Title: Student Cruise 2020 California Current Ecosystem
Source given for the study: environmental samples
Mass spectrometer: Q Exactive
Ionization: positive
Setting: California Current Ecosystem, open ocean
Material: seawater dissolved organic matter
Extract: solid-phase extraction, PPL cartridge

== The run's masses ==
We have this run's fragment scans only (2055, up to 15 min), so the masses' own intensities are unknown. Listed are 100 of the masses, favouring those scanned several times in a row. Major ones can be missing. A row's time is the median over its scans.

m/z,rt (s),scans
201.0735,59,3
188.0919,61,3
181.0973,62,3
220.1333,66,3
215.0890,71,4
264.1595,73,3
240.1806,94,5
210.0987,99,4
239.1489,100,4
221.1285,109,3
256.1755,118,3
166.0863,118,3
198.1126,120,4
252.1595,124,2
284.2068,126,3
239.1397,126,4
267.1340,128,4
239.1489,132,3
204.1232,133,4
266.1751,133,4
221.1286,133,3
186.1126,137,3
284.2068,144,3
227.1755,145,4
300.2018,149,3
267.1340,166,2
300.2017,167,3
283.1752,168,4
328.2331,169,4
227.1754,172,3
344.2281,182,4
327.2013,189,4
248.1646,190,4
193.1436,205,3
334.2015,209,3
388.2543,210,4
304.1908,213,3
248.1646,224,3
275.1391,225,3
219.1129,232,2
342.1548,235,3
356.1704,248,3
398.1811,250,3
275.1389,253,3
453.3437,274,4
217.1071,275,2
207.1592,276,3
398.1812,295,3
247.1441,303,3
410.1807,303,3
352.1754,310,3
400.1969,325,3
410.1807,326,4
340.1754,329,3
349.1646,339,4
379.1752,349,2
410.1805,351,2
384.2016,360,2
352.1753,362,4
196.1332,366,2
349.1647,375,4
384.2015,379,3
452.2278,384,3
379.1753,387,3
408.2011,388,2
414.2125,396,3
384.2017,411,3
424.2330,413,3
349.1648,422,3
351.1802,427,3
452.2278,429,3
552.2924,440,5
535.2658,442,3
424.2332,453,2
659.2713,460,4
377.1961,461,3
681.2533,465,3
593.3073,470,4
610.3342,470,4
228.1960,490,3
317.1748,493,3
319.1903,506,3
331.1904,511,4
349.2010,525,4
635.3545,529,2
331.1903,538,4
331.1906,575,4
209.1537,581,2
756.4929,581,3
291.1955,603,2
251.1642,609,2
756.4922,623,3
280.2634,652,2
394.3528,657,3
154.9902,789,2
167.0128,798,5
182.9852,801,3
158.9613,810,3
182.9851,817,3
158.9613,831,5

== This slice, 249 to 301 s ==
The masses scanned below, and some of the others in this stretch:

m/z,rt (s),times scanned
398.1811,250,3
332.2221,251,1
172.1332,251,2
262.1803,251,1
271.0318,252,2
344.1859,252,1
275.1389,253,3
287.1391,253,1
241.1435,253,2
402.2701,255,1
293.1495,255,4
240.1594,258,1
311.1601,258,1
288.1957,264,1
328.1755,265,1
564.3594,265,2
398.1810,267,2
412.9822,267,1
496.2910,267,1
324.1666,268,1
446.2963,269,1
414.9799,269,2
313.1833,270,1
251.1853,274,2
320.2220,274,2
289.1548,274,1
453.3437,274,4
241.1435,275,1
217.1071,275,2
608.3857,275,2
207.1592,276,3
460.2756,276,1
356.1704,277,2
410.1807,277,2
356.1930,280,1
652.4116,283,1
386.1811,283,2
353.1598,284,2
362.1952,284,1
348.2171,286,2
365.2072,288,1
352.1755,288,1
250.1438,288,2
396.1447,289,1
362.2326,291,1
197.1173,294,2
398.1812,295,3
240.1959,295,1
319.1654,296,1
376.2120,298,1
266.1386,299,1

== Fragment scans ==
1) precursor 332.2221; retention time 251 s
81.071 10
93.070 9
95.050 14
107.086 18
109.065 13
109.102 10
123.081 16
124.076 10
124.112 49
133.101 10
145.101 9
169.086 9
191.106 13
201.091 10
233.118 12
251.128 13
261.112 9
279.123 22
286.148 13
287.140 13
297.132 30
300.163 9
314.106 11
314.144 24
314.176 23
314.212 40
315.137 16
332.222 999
Composition C20H30NO3+; not identified further. Confidence 0.98.
Fragment ions:
m/z 332.222 precursor
m/z 314.212 C20H28NO2+ (H2O lost)
m/z 233.118 C14H17O3+ (C6H13N lost)
m/z 201.091 C13H13O2+
m/z 191.106 C12H15O2+
m/z 169.086 C9H13O3+
m/z 124.112 C8H14N+
m/z 124.076 C7H10NO+
m/z 109.102 C8H13+
m/z 109.065 C7H9O+
m/z 107.086 C8H11+
m/z 95.050 C6H7O+
m/z 93.070 C7H9+
m/z 81.071 C6H9+

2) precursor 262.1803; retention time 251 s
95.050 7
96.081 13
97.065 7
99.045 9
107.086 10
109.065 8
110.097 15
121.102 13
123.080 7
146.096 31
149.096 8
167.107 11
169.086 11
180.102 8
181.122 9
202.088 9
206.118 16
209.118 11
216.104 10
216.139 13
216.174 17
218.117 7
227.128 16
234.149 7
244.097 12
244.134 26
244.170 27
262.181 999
Composition C16H24NO2+; not identified further. Confidence 0.98.
Fragment ions:
m/z 262.181 precursor
m/z 244.170 C16H22NO+ (H2O lost)
m/z 234.149 C14H20NO2+ (C2H4 lost)
m/z 218.117 C13H16NO2+ (C3H8 lost)
m/z 216.139 C14H18NO+ (C2H6O lost)
m/z 206.118 C12H16NO2+ (C4H8 lost)
m/z 181.122 C11H17O2+ (C5H7N lost)
m/z 180.102 C10H14NO2+ (C6H10 lost)
m/z 167.107 C10H15O2+ (C6H9N lost)
m/z 149.096 C10H13O+
m/z 146.096 C10H12N+
m/z 110.097 C7H12N+
m/z 109.065 C7H9O+
m/z 107.086 C8H11+
m/z 99.045 C5H7O2+
m/z 97.065 C6H9O+
m/z 96.081 C6H10N+
m/z 95.050 C6H7O+

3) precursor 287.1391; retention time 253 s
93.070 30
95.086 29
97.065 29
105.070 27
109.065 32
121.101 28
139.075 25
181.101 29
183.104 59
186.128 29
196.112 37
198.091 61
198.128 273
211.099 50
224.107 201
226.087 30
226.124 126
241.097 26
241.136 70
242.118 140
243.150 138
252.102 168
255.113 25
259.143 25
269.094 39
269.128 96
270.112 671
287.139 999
Composition C16H19N2O3+; not identified further. Confidence 1.00.
Fragment ions:
m/z 287.139 precursor
m/z 270.112 C16H16NO3+ (NH3 lost)
m/z 252.102 C16H14NO2+ (H2O + NH3 lost)
m/z 243.150 C15H19N2O+ (CO2 lost)
m/z 242.118 C15H16NO2+ (CH3NO lost)
m/z 226.124 C15H16NO+ (CH3NO2 lost)
m/z 226.087 C14H12NO2+ (C2H7NO lost)
m/z 224.107 C15H14NO+ (CH5NO2 lost)
m/z 198.128 C14H16N+ (C2H3NO3 lost)
m/z 198.091 C13H12NO+ (C3H7NO2 lost)
m/z 196.112 C14H14N+ (C2H5NO3 lost)
m/z 186.128 C13H16N+
m/z 181.101 C14H13+
m/z 109.065 C7H9O+
m/z 105.070 C8H9+
m/z 97.065 C6H9O+
m/z 95.086 C7H11+
m/z 93.070 C7H9+

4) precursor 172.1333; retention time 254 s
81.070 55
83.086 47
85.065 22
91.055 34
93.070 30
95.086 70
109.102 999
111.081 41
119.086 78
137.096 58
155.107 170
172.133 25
Ion C9H18NO2+, likely [M+NH4]+ of C9H14O2; structure open. Confidence 0.83.
Fragment ions:
m/z 172.133 precursor
m/z 155.107 C9H15O2+ (NH3 lost)
m/z 137.096 C9H13O+ (H2O + NH3 lost)
m/z 119.086 C9H11+ (2 H2O + NH3 lost)
m/z 111.081 C7H11O+ (C2H7NO lost)
m/z 109.102 C8H13+ (CH5NO2 lost)
m/z 95.086 C7H11+ (C2H7NO2 lost)
m/z 83.086 C6H11+ (C3H7NO2 lost)
m/z 81.070 C6H9+ (C3H9NO2 lost)

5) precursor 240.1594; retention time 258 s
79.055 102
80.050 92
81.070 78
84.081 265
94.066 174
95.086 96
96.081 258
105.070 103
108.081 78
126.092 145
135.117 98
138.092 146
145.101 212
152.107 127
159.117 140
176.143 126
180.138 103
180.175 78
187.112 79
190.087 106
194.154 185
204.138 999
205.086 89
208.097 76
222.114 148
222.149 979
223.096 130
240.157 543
Composition C13H22NO3+; not identified further. Confidence 1.00.
Fragment ions:
m/z 222.149 C13H20NO2+ (H2O lost)
m/z 204.138 C13H18NO+ (2 H2O lost)
m/z 194.154 C12H20NO+ (CH2O2 lost)
m/z 187.112 C13H15O+ (2 H2O + NH3 lost)
m/z 176.143 C12H18N+ (CH2O2 + H2O lost)
m/z 152.107 C9H14NO+ (C4H8O2 lost)
m/z 138.092 C8H12NO+
m/z 135.117 C10H15+
m/z 126.092 C7H12NO+
m/z 108.081 C7H10N+
m/z 105.070 C8H9+
m/z 96.081 C6H10N+
m/z 95.086 C7H11+
m/z 94.066 C6H8N+
m/z 84.081 C5H10N+
m/z 81.070 C6H9+
m/z 80.050 C5H6N+
m/z 79.055 C6H7+

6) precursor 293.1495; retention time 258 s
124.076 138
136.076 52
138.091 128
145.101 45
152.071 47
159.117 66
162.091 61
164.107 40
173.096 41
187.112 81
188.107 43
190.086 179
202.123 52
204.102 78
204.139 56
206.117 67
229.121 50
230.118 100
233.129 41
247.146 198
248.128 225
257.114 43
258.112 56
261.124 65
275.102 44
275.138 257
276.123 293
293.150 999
Ion C15H21N2O4+, likely [M+H]+ of C15H20N2O4; structure open. Confidence 0.74.
Possible structures for C15H20N2O4 [M+H]+ (probability):
Bripiodionen, CC(C)C1OC(=C2C(=O)C(CC(N)=O)N=C2O)C=CC1C (0.17)
Epiderstatin, CC1CC(C)C(O)=NC1=CC(=O)CC1CC(=O)N=C(O)C1 (0.09)
not listed (0.74)
Fragment ions:
m/z 293.150 precursor
m/z 261.124 C14H17N2O3+ (CH4O lost)
m/z 258.112 C15H16NO3+ (H2O + NH3 lost)
m/z 248.128 C14H18NO3+ (CH3NO lost)
m/z 247.146 C14H19N2O2+ (CH2O2 lost)
m/z 233.129 C13H17N2O2+ (C2H4O2 lost)
m/z 230.118 C14H16NO2+ (CH5NO2 lost)
m/z 204.139 C13H18NO+ (C2H3NO3 lost)
m/z 204.102 C12H14NO2+ (C3H7NO2 lost)
m/z 202.123 C13H16NO+ (C2H5NO3 lost)
m/z 190.086 C11H12NO2+
m/z 188.107 C12H14NO+
m/z 187.112 C13H15O+
m/z 173.096 C12H13O+
m/z 164.107 C10H14NO+
m/z 162.091 C10H12NO+
m/z 152.071 C8H10NO2+
m/z 138.091 C8H12NO+
m/z 136.076 C8H10NO+
m/z 124.076 C7H10NO+

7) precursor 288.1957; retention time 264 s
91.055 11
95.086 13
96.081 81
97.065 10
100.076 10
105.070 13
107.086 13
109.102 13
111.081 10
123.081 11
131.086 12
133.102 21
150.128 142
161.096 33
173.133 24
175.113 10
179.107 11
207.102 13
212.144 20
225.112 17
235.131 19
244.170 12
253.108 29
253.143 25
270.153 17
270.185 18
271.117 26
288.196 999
Composition C18H26NO2+; not identified further. Confidence 0.98.
Fragment ions:
m/z 288.196 precursor
m/z 244.170 C16H22NO+ (C2H4O lost)
m/z 212.144 C15H18N+ (C3H8O2 lost)
m/z 179.107 C11H15O2+
m/z 175.113 C12H15O+
m/z 173.133 C13H17+
m/z 161.096 C11H13O+
m/z 150.128 C10H16N+
m/z 131.086 C10H11+
m/z 111.081 C7H11O+
m/z 109.102 C8H13+
m/z 107.086 C8H11+
m/z 105.070 C8H9+
m/z 100.076 C5H10NO+
m/z 97.065 C6H9O+
m/z 96.081 C6H10N+
m/z 95.086 C7H11+
m/z 91.055 C7H7+

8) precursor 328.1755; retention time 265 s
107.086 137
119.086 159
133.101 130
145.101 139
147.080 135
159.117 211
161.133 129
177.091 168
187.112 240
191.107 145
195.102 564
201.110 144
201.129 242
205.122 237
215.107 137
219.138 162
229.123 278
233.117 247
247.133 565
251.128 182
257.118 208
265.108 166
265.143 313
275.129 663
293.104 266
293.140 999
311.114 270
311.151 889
Ion C16H26NO6+, likely [M+NH4]+ of C16H22O6; structure open. Confidence 0.97.
Fragment ions:
m/z 311.151 C16H23O6+ (NH3 lost)
m/z 293.140 C16H21O5+ (H2O + NH3 lost)
m/z 275.129 C16H19O4+ (2 H2O + NH3 lost)
m/z 265.108 C14H17O5+
m/z 257.118 C16H17O3+
m/z 251.128 C14H19O4+ (C2H7NO2 lost)
m/z 247.133 C15H19O3+
m/z 233.117 C14H17O3+
m/z 229.123 C15H17O2+
m/z 219.138 C14H19O2+
m/z 215.107 C14H15O2+
m/z 205.122 C13H17O2+
m/z 201.129 C14H17O+
m/z 195.102 C11H15O3+
m/z 191.107 C12H15O2+
m/z 187.112 C13H15O+
m/z 177.091 C11H13O2+
m/z 161.133 C12H17+
m/z 147.080 C10H11O+
m/z 119.086 C9H11+
m/z 107.086 C8H11+

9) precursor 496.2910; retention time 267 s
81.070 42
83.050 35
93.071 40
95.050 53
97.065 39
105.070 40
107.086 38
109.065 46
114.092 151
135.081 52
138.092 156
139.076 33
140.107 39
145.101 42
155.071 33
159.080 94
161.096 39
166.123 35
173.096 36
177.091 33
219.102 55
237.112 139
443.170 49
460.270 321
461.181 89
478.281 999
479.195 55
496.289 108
Composition C26H42NO8+; not identified further. Confidence 1.00.
Fragment ions:
m/z 496.289 precursor
m/z 478.281 C26H40NO7+ (H2O lost)
m/z 460.270 C26H38NO6+ (2 H2O lost)
m/z 237.112 C13H17O4+
m/z 219.102 C13H15O3+
m/z 159.080 C11H11O+
m/z 138.092 C8H12NO+
m/z 135.081 C9H11O+
m/z 114.092 C6H12NO+
m/z 109.065 C7H9O+
m/z 95.050 C6H7O+
m/z 81.070 C6H9+

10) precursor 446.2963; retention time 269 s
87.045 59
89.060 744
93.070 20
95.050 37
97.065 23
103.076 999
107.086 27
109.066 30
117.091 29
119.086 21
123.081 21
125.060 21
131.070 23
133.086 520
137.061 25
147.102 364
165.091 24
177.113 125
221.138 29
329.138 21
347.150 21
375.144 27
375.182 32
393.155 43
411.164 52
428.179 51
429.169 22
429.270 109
Ion C19H44NO10+, likely [M+NH4]+ of C19H40O10; structure open. Confidence 0.95. Class: Organooxygen compounds.
Possible structures for C19H40O10 [M+NH4]+ (probability):
nonaethylene glycol monomethyl ether, COCCOCCOCCOCCOCCOCCOCCOCCOCCO (0.50)
not listed (0.50)
Fragment ions:
m/z 429.270 C19H41O10+ (NH3 lost)
m/z 177.113 C8H17O4+
m/z 147.102 C7H15O3+
m/z 103.076 C5H11O2+
m/z 89.060 C4H9O2+
m/z 87.045 C4H7O2+

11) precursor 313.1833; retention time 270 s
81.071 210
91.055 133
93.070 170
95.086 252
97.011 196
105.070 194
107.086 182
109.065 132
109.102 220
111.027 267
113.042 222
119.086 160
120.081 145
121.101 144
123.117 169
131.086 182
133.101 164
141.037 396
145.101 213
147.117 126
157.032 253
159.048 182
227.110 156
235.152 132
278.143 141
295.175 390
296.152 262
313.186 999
The ion is best explained as C17H29O3S+.
Fragment ions:
m/z 313.186 precursor
m/z 295.175 C17H27O2S+ (H2O lost)
m/z 235.152 C15H23S+ (C2H6O3 lost)
m/z 227.110 C12H19O2S+ (C5H10O lost)
m/z 159.048 C7H11O2S+
m/z 157.032 C7H9O2S+
m/z 147.117 C11H15+
m/z 141.037 C7H9OS+
m/z 131.086 C10H11+
m/z 123.117 C9H15+
m/z 119.086 C9H11+
m/z 113.042 C6H9S+
m/z 111.027 C6H7S+
m/z 109.102 C8H13+
m/z 109.065 C7H9O+
m/z 107.086 C8H11+
m/z 105.070 C8H9+
m/z 97.011 C5H5S+
m/z 95.086 C7H11+
m/z 93.070 C7H9+
m/z 91.055 C7H7+
m/z 81.071 C6H9+

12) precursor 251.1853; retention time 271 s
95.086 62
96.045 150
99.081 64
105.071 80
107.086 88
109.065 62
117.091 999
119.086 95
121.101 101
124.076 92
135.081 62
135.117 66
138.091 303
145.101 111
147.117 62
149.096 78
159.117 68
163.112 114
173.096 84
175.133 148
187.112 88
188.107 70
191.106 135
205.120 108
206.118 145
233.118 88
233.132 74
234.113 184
Ion C12H27O5+, likely [M+H]+ of C12H26O5; structure open. Confidence 0.94.
Fragment ions:
m/z 175.133 C9H19O3+ (C3H8O2 lost)
m/z 163.112 C11H15O+
m/z 149.096 C10H13O+
m/z 147.117 C11H15+
m/z 135.117 C10H15+
m/z 135.081 C9H11O+
m/z 119.086 C9H11+
m/z 117.091 C6H13O2+
m/z 109.065 C7H9O+
m/z 107.086 C8H11+
m/z 105.071 C8H9+
m/z 99.081 C6H11O+
m/z 95.086 C7H11+

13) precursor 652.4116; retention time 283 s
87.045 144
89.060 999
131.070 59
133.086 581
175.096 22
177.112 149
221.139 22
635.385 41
C28H58O15, [M+NH4]+: HO-PEG14-OH or an isomer (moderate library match). OCCOCCOCCOCCOCCOCCOCCOCCOCCOCCOCCOCCOCCOCCO.
Fragment ions:
m/z 635.385 C28H59O15+ (NH3 lost)
m/z 221.139 C10H21O5+
m/z 177.112 C8H17O4+
m/z 175.096 C8H15O4+
m/z 131.070 C6H11O3+
m/z 89.060 C4H9O2+
m/z 87.045 C4H7O2+

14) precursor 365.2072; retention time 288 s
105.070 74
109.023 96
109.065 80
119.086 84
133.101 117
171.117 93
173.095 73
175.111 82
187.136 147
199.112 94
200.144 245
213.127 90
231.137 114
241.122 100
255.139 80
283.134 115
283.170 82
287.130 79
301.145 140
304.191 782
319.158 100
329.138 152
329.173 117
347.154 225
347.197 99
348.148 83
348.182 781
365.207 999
Formula only (level 4): C19H28N2O5, [M+H]+.
Fragment ions:
m/z 365.207 precursor
m/z 348.182 C19H26NO5+ (NH3 lost)
m/z 347.197 C19H27N2O4+ (H2O lost)
m/z 304.191 C18H26NO3+ (CH3NO2 lost)
m/z 301.145 C18H21O4+
m/z 287.130 C17H19O4+
m/z 283.134 C18H19O3+
m/z 255.139 C17H19O2+
m/z 213.127 C15H17O+
m/z 200.144 C14H18N+
m/z 199.112 C14H15O+
m/z 187.136 C13H17N+•
m/z 171.117 C13H15+
m/z 119.086 C9H11+
m/z 109.065 C7H9O+
m/z 105.070 C8H9+

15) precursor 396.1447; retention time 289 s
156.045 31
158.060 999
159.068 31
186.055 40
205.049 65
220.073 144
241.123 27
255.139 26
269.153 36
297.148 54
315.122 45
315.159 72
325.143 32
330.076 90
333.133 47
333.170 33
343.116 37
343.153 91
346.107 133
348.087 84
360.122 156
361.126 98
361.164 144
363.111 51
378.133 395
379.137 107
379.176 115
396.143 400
Ion C22H22NO6+, likely [M+H]+ of C22H21NO6; structure open. Confidence 0.92.
Fragment ions:
m/z 396.143 precursor
m/z 348.087 C20H14NO5+
m/z 346.107 C21H16NO4+
m/z 330.076 C20H12NO4+
m/z 220.073 C12H12O4+•
m/z 205.049 C11H9O4+
m/z 186.055 C11H8NO2+
m/z 158.060 C10H8NO+

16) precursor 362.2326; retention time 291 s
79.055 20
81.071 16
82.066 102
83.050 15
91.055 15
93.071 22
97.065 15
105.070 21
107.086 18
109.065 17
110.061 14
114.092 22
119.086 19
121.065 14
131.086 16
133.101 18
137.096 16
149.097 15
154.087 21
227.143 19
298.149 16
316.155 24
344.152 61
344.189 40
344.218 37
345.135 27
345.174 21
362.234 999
Composition C21H32NO4+; not identified further. Confidence 0.99.
Possible structures for C21H31NO4 [M+H]+ (probability):
CC#CCC(C)C(O)C=CC1C(O)CC2C1CC1CCCC(C(=O)O)N12 (0.09)
CN1C(=O)C=CC2(C)C3CCC4(C)C(O)C(CC(=O)O)CC4C3CCC12 (0.03)
CCC1C2CCCCN3C(C4CCC(=O)O4)CC(C4C(C)C(=O)OC14)C23 (0.03)
not listed (0.85)
Fragment ions:
m/z 362.234 precursor
m/z 227.143 C16H19O+
m/z 154.087 C8H12NO2+
m/z 149.097 C10H13O+
m/z 137.096 C9H13O+
m/z 131.086 C10H11+
m/z 121.065 C8H9O+
m/z 119.086 C9H11+
m/z 114.092 C6H12NO+
m/z 110.061 C6H8NO+
m/z 109.065 C7H9O+
m/z 107.086 C8H11+
m/z 105.070 C8H9+
m/z 97.065 C6H9O+
m/z 93.071 C7H9+
m/z 91.055 C7H7+
m/z 83.050 C5H7O+
m/z 82.066 C5H8N+
m/z 81.071 C6H9+
m/z 79.055 C6H7+

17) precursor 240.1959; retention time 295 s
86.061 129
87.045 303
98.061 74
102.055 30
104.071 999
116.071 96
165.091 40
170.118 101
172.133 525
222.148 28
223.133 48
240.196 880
Ion C14H26NO2+, likely [M+H]+ of C14H25NO2; structure open. Confidence 0.93.
Possible structures for C14H25NO2 [M+H]+ (probability):
CC(C)=CCN(CC=C(C)C)CCCC(=O)O (in silico) (0.11)
not listed (0.89)
Fragment ions:
m/z 240.196 precursor
m/z 172.133 C9H18NO2+ (C5H8 lost)
m/z 170.118 C9H16NO2+ (C5H10 lost)
m/z 116.071 C5H10NO2+
m/z 104.071 C4H10NO2+
m/z 98.061 C5H8NO+
m/z 87.045 C4H7O2+
m/z 86.061 C4H8NO+

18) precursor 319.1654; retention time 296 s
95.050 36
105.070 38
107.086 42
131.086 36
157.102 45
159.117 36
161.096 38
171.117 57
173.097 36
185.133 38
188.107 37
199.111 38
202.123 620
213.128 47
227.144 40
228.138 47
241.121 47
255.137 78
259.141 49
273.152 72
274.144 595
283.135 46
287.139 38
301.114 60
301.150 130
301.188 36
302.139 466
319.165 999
Tentative composition C17H23N2O4+. Confidence 0.80.
Fragment ions:
m/z 319.165 precursor
m/z 302.139 C17H20NO4+ (NH3 lost)
m/z 287.139 C16H19N2O3+ (CH4O lost)
m/z 274.144 C16H20NO3+ (CH3NO lost)
m/z 227.144 C16H19O+ (CH4N2O3 lost)
m/z 213.128 C15H17O+
m/z 202.123 C13H16NO+
m/z 199.111 C14H15O+
m/z 188.107 C12H14NO+
m/z 185.133 C14H17+
m/z 173.097 C12H13O+
m/z 171.117 C13H15+
m/z 161.096 C11H13O+
m/z 157.102 C12H13+
m/z 131.086 C10H11+
m/z 107.086 C8H11+
m/z 105.070 C8H9+
m/z 95.050 C6H7O+

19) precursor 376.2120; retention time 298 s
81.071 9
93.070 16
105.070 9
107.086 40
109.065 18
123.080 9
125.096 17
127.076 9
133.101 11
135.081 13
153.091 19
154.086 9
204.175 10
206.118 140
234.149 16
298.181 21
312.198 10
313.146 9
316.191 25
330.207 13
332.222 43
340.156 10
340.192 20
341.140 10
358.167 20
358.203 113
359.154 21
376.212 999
Composition C21H30NO5+; not identified further. Confidence 1.00.
Fragment ions:
m/z 376.212 precursor
m/z 358.203 C21H28NO4+ (H2O lost)
m/z 340.192 C21H26NO3+ (2 H2O lost)
m/z 332.222 C20H30NO3+ (CO2 lost)
m/z 330.207 C20H28NO3+ (CH2O2 lost)
m/z 316.191 C19H26NO3+ (C2H4O2 lost)
m/z 312.198 C20H26NO2+ (CH2O2 + H2O lost)
m/z 298.181 C19H24NO2+ (C2H6O3 lost)
m/z 234.149 C14H20NO2+
m/z 206.118 C12H16NO2+
m/z 204.175 C14H22N+
m/z 154.086 C8H12NO2+
m/z 153.091 C9H13O2+
m/z 135.081 C9H11O+
m/z 127.076 C7H11O2+
m/z 125.096 C8H13O+
m/z 109.065 C7H9O+
m/z 107.086 C8H11+
m/z 105.070 C8H9+
m/z 93.070 C7H9+
m/z 81.071 C6H9+

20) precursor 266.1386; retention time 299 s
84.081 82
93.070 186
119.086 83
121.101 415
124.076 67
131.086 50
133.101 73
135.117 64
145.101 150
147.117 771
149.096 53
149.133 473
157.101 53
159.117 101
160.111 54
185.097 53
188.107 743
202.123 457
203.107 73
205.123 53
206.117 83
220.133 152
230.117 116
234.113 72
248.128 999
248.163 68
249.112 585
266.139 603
Composition C14H20NO4+; not identified further. Confidence 0.99.
Fragment ions:
m/z 266.139 precursor
m/z 249.112 C14H17O4+ (NH3 lost)
m/z 248.128 C14H18NO3+ (H2O lost)
m/z 234.113 C13H16NO3+ (CH4O lost)
m/z 220.133 C13H18NO2+ (CH2O2 lost)
m/z 205.123 C13H17O2+ (CH3NO2 lost)
m/z 203.107 C13H15O2+ (CH5NO2 lost)
m/z 202.123 C13H16NO+ (CH2O2 + H2O lost)
m/z 188.107 C12H14NO+ (C2H6O3 lost)
m/z 185.097 C13H13O+
m/z 157.101 C12H13+
m/z 149.133 C11H17+
m/z 149.096 C10H13O+
m/z 147.117 C11H15+
m/z 135.117 C10H15+
m/z 131.086 C10H11+
m/z 124.076 C7H10NO+
m/z 119.086 C9H11+
m/z 93.070 C7H9+
m/z 84.081 C5H10N+

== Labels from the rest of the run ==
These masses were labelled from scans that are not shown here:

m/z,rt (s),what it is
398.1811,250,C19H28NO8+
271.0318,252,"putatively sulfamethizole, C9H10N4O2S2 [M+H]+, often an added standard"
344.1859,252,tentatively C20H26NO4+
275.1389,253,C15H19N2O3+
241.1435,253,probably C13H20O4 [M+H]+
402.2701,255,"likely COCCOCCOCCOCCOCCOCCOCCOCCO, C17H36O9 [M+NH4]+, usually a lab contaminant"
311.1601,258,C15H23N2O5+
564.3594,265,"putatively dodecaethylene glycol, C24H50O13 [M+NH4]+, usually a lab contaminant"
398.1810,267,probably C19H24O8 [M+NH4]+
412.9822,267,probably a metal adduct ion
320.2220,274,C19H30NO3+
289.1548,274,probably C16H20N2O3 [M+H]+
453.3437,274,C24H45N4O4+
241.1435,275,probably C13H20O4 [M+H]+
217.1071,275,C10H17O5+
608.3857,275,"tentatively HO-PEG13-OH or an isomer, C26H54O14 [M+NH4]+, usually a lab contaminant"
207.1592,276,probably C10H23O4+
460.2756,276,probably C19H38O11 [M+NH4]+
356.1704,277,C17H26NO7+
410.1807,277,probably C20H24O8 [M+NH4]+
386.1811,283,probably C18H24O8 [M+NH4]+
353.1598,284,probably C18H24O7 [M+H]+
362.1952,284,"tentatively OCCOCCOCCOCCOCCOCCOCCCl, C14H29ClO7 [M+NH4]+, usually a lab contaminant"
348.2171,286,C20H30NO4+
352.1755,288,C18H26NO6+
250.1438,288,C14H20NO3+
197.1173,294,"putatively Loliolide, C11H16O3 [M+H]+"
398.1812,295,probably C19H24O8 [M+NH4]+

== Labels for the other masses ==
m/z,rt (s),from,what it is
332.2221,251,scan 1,C20H30NO3+
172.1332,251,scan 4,probably C9H14O2 [M+NH4]+
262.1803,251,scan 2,C16H24NO2+
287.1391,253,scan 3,C16H19N2O3+
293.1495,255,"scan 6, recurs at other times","probably C15H20N2O4 [M+H]+ (perhaps background, or a peak's tail)"
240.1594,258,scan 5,C13H22NO3+
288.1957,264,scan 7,C18H26NO2+
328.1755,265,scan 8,probably C16H22O6 [M+NH4]+
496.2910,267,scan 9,C26H42NO8+
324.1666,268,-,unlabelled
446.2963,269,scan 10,probably C19H40O10 [M+NH4]+
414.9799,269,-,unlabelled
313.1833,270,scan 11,C17H29O3S+
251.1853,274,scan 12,probably C12H26O5 [M+H]+
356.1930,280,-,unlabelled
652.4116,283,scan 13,"tentatively HO-PEG14-OH or an isomer, C28H58O15 [M+NH4]+, usually a lab contaminant"
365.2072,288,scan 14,probably C19H28N2O5 [M+H]+
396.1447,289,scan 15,probably C22H21NO6 [M+H]+
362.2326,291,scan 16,C21H32NO4+
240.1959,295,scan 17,probably C14H25NO2 [M+H]+
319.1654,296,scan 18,tentatively C17H23N2O4+
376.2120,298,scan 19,C21H30NO5+
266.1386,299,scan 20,C14H20NO4+